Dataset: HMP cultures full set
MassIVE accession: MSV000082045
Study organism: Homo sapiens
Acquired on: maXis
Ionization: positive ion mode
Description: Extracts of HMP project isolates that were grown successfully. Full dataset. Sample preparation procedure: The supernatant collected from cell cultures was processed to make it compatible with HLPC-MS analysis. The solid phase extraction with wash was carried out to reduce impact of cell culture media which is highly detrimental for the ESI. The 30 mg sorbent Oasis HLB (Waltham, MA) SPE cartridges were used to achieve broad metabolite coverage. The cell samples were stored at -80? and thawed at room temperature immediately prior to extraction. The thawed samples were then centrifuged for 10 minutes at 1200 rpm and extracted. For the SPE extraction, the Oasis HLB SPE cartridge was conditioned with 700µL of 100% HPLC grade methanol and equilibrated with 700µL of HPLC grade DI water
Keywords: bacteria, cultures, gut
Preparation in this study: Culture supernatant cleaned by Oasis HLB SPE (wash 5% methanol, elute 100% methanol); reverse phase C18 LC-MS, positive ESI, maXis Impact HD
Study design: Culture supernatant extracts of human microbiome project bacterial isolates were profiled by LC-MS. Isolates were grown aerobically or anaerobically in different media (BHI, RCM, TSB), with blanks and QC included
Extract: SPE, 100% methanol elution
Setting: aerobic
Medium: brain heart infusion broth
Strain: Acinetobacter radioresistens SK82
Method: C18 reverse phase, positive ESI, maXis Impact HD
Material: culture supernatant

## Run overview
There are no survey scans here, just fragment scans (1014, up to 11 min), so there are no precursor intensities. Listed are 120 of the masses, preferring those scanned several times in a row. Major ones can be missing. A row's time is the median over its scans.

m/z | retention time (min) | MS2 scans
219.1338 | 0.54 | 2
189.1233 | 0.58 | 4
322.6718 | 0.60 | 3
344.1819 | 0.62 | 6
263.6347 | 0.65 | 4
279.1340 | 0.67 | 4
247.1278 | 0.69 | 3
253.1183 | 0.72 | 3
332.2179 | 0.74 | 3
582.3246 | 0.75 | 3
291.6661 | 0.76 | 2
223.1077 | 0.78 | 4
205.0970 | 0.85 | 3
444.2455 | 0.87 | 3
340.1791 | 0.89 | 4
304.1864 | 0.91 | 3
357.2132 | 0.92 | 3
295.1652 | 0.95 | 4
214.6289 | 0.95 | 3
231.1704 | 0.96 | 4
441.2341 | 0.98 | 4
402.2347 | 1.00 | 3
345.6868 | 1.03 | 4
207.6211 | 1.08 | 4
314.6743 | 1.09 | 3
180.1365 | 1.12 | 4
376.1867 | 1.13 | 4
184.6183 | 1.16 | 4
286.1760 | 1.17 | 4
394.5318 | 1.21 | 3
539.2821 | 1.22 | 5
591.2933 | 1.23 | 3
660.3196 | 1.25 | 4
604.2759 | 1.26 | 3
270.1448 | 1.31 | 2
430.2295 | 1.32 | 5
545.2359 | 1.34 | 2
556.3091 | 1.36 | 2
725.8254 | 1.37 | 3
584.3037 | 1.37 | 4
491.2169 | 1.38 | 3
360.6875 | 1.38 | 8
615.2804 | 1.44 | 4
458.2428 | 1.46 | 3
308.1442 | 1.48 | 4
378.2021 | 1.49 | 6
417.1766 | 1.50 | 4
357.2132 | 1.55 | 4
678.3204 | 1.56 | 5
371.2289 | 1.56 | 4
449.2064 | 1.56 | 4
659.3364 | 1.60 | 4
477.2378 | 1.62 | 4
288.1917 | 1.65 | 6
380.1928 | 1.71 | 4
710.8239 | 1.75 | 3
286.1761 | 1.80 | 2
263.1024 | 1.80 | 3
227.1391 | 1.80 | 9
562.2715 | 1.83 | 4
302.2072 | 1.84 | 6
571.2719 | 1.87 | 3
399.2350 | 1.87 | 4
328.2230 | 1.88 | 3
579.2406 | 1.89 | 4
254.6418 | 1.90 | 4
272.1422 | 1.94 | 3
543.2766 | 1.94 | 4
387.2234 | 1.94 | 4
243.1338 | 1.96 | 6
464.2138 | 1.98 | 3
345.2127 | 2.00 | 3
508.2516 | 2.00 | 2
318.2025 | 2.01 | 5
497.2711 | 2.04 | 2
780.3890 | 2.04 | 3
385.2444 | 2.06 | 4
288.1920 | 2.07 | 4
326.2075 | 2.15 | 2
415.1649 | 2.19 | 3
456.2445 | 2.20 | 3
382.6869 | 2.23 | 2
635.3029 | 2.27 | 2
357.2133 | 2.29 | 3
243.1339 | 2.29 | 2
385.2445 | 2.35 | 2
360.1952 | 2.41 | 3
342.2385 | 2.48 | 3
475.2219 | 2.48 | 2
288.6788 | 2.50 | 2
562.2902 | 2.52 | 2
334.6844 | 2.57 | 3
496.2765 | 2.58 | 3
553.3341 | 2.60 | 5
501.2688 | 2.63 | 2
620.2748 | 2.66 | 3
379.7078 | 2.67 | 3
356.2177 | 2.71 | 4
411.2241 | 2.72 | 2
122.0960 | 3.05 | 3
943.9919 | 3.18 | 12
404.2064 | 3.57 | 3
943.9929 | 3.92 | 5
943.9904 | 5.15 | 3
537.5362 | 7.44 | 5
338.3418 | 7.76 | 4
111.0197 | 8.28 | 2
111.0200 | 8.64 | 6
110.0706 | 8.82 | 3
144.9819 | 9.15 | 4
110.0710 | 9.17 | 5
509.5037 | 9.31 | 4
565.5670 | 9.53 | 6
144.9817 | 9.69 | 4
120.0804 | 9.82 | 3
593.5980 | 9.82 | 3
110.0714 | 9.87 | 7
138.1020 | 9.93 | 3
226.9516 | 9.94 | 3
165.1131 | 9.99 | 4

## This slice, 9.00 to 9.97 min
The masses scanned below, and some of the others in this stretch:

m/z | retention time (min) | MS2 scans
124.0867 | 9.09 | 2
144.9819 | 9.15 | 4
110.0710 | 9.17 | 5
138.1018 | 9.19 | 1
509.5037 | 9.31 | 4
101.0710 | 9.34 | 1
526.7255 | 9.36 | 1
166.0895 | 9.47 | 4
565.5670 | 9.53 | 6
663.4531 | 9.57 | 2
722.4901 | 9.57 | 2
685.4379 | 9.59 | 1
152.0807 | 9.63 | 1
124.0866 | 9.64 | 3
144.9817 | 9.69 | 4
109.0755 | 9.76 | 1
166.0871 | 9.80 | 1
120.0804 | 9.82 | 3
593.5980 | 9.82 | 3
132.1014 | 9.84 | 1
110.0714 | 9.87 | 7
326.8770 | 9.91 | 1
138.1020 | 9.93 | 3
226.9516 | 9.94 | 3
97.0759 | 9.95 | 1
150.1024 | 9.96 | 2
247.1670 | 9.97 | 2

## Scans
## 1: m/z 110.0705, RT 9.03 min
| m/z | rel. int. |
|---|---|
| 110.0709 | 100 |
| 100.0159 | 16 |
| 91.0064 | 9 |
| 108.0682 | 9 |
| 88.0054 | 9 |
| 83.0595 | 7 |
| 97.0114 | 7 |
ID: Tentative composition C5H8N3+.

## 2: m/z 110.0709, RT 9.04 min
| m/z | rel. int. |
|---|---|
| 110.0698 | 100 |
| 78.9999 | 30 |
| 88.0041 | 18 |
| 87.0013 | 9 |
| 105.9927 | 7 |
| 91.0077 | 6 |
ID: Tentative composition C5H8N3+.

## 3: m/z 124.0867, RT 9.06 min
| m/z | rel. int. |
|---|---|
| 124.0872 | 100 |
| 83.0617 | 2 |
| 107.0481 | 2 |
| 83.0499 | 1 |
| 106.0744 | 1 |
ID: Composition C6H10N3+; not identified further. This scan alone may not settle the call.

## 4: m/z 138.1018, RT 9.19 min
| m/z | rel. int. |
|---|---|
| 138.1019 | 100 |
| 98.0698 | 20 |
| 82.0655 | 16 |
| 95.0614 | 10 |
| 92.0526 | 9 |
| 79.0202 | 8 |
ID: Likely formula C7H11N3 ([M+H]+, ion C7H12N3+).
Fragment ions: m/z 138.1019 C7H12N3+ (precursor); m/z 98.0698 C4H8N3+ (C3H4 lost); m/z 82.0655 C5H8N+ (C2H4N2 lost)
Possible structures for C7H11N3 [M+H]+ (probability): 6-methylidene-1,2,5,9-tetrahydro-1,3,5-triazonine, C=C1C=CCNCN=CN1, p=0.15; 5-methyl-3,4,6,7-tetrahydroimidazo[4,5-c]pyridine, CN1CCc2nc[nH]c2C1, p=0.03; none of these, p=0.82

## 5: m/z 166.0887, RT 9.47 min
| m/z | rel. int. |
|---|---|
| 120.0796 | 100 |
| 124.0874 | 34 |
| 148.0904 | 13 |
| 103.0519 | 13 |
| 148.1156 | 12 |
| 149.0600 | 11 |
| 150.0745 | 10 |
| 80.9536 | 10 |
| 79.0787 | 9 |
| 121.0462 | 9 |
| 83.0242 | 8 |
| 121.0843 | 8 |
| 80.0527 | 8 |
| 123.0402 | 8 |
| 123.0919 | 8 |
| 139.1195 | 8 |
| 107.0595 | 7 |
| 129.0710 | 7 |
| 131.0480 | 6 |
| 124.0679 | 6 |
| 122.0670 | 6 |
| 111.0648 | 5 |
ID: Unassigned.

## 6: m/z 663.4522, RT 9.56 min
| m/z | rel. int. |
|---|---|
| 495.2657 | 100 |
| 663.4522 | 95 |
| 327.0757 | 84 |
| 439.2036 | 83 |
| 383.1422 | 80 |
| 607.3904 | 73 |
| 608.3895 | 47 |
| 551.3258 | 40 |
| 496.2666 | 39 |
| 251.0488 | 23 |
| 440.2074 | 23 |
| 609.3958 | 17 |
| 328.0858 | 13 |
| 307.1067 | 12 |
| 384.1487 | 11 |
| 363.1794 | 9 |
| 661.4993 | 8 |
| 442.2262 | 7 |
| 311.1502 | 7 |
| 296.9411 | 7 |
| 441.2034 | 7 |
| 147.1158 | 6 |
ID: C42H63O4P, [M+H]+: Tris(2,4-di-tert-butylphenyl)phosphate or an isomer (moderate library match). CC(C)(C)c1ccc(OP(=O)(Oc2ccc(C(C)(C)C)cc2C(C)(C)C)Oc2ccc(C(C)(C)C)cc2C(C)(C)C)c(C(C)(C)C)c1.
Fragment ions: m/z 663.4522 C42H64O4P+ (precursor); m/z 607.3904 C38H56O4P+ (C4H8 lost); m/z 551.3258 C34H48O4P+ (C8H16 lost); m/z 495.2657 C30H40O4P+ (C12H24 lost); m/z 439.2036 C26H32O4P+; m/z 384.1487 C22H25O4P+•; m/z 383.1422 C22H24O4P+; m/z 327.0757 C18H16O4P+

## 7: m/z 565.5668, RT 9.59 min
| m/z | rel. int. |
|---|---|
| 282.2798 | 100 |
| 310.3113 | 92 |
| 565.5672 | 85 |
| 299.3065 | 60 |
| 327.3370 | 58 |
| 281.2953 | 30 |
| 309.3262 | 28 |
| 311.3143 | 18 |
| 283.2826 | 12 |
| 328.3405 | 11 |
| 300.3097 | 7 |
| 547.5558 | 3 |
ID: Likely N-[2-(hexadecanoylamino)ethyl]octadecanamide, CCCCCCCCCCCCCCCCCC(=O)NCCNC(=O)CCCCCCCCCCCCCCC or a close isomer (C36H72N2O2, [M+H]+). Likely class: Fatty Acyls.
Fragment ions: m/z 565.5672 C36H73N2O2+ (precursor); m/z 327.3370 C20H43N2O+; m/z 310.3113 C20H40NO+; m/z 309.3262 C20H41N2+; m/z 299.3065 C18H39N2O+; m/z 282.2798 C18H36NO+; m/z 281.2953 C18H37N2+

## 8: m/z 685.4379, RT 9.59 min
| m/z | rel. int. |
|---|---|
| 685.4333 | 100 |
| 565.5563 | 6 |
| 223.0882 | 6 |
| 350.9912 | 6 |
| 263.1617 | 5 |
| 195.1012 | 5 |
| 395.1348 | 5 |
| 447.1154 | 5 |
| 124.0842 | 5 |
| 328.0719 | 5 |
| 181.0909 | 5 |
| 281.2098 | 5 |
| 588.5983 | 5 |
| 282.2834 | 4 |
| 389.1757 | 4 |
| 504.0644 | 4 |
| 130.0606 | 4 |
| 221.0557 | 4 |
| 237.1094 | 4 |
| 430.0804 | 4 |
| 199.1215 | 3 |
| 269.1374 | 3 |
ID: Comes out with scan 6, and the two masses fit one molecule, C42H63O4P, as [M+H]+ there and [M+Na]+ here. The ion is then C42H63NaO4P+.

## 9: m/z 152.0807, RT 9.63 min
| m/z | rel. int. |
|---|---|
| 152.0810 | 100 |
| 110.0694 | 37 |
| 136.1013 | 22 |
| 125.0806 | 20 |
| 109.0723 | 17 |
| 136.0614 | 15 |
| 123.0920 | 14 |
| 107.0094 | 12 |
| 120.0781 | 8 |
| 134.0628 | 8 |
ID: Tentative composition C7H10N3O+. This scan alone may not settle the call.

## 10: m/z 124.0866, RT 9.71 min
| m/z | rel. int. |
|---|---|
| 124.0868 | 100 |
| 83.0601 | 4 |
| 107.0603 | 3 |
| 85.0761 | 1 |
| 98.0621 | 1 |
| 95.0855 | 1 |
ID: Composition C6H10N3+; not identified further.
Fragment ions: m/z 124.0868 C6H10N3+ (precursor); m/z 107.0603 C6H7N2+ (NH3 lost); m/z 85.0761 C4H9N2+ (C2HN lost); m/z 83.0601 C4H7N2+ (C2H3N lost)

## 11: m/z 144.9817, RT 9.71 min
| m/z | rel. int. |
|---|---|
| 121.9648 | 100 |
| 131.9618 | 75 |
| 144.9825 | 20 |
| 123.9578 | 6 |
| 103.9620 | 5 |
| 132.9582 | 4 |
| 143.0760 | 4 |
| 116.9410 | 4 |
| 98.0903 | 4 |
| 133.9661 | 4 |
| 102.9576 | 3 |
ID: Likely inorganic or metal-containing ion.

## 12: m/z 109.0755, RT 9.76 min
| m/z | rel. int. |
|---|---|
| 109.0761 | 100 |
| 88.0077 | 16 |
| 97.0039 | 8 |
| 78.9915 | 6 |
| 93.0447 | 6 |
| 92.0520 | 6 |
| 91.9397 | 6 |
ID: Composition C6H9N2+; not identified further. This scan alone may not settle the call.

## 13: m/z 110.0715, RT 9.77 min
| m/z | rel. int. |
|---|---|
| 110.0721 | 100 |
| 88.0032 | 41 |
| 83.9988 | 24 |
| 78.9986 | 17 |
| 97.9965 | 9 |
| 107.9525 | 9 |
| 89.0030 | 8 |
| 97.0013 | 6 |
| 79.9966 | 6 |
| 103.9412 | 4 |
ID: Composition C5H8N3+; not identified further. This scan alone may not settle the call.

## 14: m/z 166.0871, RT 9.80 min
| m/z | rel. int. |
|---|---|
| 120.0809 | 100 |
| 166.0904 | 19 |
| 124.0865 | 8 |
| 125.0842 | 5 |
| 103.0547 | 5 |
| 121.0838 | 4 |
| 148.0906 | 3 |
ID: Likely formula C9H11NO2 ([M+H]+, ion C9H12NO2+). This scan alone may not settle the call.
Fragment ions: m/z 120.0809 C8H10N+ (CH2O2 lost); m/z 103.0547 C8H7+ (CH5NO2 lost)
Possible structures (probability): Cinnamic acid, O=C(O)C=Cc1ccccc1 as [M+NH4]+, p=0.18; Phenylalanine, NC(Cc1ccccc1)C(=O)O as [M+H]+, p=0.08; none of these, p=0.74

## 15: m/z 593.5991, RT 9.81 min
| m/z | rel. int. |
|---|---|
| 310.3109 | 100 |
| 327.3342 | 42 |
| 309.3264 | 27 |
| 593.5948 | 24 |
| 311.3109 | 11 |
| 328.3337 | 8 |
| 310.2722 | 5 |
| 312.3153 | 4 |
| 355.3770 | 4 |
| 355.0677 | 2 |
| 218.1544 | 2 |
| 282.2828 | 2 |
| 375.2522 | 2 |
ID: Likely CCCCCCCCCCCCCCCCCC(=O)NCCNC(=O)CCCCCCCCCCCCCCCCC or a close isomer (C38H76N2O2, [M+H]+).
Fragment ions: m/z 593.5948 C38H77N2O2+ (precursor); m/z 327.3342 C20H43N2O+; m/z 310.3109 C20H40NO+; m/z 310.2722 C19H36NO2+; m/z 309.3264 C20H41N2+

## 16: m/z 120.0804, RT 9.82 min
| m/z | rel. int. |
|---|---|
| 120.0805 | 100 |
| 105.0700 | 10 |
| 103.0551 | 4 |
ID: Composition C8H10N+; not identified further.

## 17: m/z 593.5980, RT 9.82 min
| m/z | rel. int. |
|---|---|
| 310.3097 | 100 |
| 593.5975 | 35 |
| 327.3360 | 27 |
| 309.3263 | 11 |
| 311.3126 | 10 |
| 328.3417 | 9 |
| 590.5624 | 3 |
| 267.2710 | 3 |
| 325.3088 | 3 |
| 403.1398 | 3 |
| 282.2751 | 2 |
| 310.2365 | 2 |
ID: Likely CCCCCCCCCCCCCCCCCC(=O)NCCNC(=O)CCCCCCCCCCCCCCCCC or a close isomer (C38H76N2O2, [M+H]+).
Fragment ions: m/z 593.5975 C38H77N2O2+ (precursor); m/z 327.3360 C20H43N2O+; m/z 310.3097 C20H40NO+; m/z 309.3263 C20H41N2+

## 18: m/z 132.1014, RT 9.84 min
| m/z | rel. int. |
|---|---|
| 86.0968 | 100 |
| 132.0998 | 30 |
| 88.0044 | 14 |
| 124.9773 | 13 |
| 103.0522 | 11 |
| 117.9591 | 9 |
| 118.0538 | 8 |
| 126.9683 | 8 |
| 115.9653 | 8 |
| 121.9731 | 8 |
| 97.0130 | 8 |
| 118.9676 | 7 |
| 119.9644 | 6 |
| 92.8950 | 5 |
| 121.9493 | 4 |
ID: Likely formula C6H13NO2 ([M+H]+, ion C6H14NO2+). Likely class: Carboxylic acids and derivatives.
Fragment ions: m/z 86.0968 C5H12N+ (CH2O2 lost)

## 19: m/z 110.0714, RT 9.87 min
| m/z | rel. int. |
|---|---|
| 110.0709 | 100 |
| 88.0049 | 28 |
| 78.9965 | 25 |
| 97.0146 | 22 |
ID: Composition C5H8N3+; not identified further. This scan alone may not settle the call.

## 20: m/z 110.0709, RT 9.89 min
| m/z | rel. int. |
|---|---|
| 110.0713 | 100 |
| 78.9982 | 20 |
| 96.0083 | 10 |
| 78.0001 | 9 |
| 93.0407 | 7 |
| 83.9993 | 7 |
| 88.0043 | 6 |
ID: Tentative composition C5H8N3+. This scan alone may not settle the call.

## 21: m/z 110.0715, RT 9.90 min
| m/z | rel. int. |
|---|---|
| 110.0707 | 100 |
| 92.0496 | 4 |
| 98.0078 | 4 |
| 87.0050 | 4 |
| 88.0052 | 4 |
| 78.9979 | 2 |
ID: Tentative composition C5H8N3+.

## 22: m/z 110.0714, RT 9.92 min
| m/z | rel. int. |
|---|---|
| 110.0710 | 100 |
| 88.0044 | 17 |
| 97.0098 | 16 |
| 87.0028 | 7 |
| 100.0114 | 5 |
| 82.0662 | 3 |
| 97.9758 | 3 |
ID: Tentative composition C5H8N3+.

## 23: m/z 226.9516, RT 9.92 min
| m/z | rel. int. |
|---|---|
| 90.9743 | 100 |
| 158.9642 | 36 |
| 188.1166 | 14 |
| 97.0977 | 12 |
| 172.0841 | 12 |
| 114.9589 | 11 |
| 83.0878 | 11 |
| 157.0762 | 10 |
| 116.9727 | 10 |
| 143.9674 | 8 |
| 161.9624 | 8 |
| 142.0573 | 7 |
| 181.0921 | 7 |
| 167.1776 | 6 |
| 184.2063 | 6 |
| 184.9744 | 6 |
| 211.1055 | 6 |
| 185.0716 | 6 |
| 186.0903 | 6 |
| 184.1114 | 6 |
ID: Tentative composition C5H7O4S3+. This scan alone may not settle the call. Much of the strong signal is not assigned to this ion.

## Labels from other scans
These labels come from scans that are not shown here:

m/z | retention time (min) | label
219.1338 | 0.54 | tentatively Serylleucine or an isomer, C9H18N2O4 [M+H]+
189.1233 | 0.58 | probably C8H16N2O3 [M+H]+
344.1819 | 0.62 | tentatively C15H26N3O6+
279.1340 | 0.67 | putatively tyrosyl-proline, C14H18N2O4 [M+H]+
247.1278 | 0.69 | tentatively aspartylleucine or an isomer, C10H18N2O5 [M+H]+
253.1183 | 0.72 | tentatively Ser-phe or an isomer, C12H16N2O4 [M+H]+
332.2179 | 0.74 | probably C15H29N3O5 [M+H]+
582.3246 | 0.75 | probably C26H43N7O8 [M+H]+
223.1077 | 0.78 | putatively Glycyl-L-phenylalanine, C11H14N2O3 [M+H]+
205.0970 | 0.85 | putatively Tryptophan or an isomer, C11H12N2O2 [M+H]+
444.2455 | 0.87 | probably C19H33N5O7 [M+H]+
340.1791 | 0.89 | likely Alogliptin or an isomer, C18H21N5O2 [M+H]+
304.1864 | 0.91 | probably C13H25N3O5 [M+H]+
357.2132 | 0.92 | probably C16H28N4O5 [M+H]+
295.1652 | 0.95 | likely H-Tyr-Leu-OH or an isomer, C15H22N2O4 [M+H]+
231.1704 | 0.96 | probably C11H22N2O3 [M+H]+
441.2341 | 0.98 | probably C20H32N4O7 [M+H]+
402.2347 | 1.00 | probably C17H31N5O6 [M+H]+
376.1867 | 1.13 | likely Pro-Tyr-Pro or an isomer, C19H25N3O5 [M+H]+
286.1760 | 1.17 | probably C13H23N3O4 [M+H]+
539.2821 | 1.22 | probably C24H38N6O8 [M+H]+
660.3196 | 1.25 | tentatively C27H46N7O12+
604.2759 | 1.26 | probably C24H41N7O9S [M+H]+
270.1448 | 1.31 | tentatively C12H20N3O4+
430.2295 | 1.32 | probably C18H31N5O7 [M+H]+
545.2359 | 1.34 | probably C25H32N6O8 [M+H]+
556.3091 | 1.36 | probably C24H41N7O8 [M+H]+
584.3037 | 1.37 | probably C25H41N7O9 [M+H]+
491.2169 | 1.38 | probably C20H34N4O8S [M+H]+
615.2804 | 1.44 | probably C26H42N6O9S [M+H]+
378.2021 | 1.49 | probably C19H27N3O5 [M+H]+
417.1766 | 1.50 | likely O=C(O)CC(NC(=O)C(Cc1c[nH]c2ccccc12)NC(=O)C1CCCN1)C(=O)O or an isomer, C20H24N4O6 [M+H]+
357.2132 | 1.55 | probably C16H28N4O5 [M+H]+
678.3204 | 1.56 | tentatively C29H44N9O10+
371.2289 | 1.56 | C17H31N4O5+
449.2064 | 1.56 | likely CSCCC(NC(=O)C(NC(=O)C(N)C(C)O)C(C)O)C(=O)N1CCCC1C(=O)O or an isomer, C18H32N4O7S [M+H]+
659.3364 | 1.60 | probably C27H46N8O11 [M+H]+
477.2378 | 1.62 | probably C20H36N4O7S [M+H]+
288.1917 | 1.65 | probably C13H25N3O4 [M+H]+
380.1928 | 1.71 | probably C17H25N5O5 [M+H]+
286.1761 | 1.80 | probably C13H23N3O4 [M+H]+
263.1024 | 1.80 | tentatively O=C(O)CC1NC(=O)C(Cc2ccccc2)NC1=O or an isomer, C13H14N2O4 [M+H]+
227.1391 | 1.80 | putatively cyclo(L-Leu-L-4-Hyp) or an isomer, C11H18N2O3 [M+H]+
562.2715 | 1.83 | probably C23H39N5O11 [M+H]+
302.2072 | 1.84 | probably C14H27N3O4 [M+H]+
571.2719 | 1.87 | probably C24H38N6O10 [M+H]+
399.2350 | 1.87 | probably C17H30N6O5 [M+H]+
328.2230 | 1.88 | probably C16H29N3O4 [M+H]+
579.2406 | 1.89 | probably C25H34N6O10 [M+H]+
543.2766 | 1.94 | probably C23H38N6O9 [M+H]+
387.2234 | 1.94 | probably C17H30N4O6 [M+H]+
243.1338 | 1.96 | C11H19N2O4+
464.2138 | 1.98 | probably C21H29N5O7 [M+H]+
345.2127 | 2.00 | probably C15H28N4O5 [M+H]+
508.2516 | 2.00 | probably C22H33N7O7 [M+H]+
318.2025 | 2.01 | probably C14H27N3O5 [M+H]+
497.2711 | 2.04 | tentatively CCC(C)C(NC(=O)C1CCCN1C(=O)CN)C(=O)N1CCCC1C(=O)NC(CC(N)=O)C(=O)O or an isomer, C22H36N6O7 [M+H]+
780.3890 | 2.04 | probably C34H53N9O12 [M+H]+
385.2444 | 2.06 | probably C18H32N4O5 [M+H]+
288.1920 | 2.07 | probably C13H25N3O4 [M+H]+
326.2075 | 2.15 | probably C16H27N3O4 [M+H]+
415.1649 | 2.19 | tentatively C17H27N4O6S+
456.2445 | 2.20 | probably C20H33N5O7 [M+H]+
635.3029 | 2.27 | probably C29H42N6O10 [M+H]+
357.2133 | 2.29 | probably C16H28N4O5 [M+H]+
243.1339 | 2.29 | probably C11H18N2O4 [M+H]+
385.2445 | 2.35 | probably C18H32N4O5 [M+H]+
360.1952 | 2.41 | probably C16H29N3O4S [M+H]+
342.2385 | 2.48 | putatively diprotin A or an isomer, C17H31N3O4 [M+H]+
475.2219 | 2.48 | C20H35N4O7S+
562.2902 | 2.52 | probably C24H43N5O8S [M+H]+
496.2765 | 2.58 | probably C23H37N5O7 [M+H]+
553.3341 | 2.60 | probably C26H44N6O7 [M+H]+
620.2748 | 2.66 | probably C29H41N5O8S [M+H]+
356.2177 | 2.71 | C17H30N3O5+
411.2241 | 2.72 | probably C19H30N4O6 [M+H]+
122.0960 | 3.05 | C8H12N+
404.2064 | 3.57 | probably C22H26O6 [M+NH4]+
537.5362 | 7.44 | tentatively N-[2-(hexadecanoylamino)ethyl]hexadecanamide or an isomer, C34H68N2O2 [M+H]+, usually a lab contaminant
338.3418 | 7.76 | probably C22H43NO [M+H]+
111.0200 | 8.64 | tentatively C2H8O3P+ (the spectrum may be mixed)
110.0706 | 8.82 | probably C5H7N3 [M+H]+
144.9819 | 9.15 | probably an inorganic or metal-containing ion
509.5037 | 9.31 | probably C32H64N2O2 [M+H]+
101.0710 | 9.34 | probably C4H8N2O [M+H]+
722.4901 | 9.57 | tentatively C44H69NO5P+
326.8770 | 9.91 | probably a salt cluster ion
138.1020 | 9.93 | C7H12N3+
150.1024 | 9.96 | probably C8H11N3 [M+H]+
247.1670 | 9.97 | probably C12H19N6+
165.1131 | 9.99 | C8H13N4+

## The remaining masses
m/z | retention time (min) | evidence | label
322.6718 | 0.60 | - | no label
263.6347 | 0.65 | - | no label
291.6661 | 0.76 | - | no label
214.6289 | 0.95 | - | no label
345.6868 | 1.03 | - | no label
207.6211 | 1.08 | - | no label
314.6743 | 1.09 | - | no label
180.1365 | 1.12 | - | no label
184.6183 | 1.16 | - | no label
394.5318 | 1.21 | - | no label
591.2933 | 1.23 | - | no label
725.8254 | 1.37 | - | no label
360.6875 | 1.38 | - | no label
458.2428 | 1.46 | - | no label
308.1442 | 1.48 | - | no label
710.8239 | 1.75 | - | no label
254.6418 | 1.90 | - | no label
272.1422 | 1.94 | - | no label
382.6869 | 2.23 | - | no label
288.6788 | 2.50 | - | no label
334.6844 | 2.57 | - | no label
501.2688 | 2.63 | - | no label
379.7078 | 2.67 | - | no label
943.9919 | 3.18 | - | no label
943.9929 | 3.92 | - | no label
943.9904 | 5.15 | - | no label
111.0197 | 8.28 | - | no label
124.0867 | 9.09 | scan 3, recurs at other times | probably C6H10N3+ (perhaps background, or a peak's tail)
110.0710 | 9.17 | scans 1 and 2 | tentatively C5H8N3+
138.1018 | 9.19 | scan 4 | probably C7H11N3 [M+H]+
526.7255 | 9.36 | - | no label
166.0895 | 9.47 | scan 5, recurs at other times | no label (perhaps background, or a peak's tail)
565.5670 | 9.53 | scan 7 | likely N-[2-(hexadecanoylamino)ethyl]octadecanamide or an isomer, C36H72N2O2 [M+H]+, usually a lab contaminant
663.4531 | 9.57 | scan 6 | tentatively Tris(2,4-di-tert-butylphenyl)phosphate or an isomer, C42H63O4P [M+H]+, usually a lab contaminant
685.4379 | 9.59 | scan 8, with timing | probably [M+Na]+ of the molecule that gives 663.4531 (tentatively Tris(2,4-di-tert-butylphenyl)phosphate or an isomer), usually a lab contaminant
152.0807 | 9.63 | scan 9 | tentatively C7H10N3O+
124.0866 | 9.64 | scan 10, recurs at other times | C6H10N3+ (perhaps background, or a peak's tail)
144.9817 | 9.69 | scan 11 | probably an inorganic or metal-containing ion
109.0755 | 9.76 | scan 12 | probably C6H9N2+
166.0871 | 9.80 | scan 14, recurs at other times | probably C9H11NO2 [M+H]+ (perhaps background, or a peak's tail)
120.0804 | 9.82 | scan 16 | probably C8H10N+
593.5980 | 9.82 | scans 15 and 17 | likely CCCCCCCCCCCCCCCCCC(=O)NCCNC(=O)CCCCCCCCCCCCCCCCC or an isomer, C38H76N2O2 [M+H]+, usually a lab contaminant
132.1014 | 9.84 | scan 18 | probably C6H13NO2 [M+H]+
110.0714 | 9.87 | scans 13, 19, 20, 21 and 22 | probably C5H8N3+
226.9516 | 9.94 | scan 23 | tentatively C5H7O4S3+ (the spectrum may be mixed)
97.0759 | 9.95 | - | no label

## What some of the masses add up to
- At 9.57 min, 2 masses probably come from one molecule, tentatively Tris(2,4-di-tert-butylphenyl)phosphate or an isomer (C42H63O4P), usually a lab contaminant: 663.4531 [M+H]+ and 685.4379 [M+Na]+.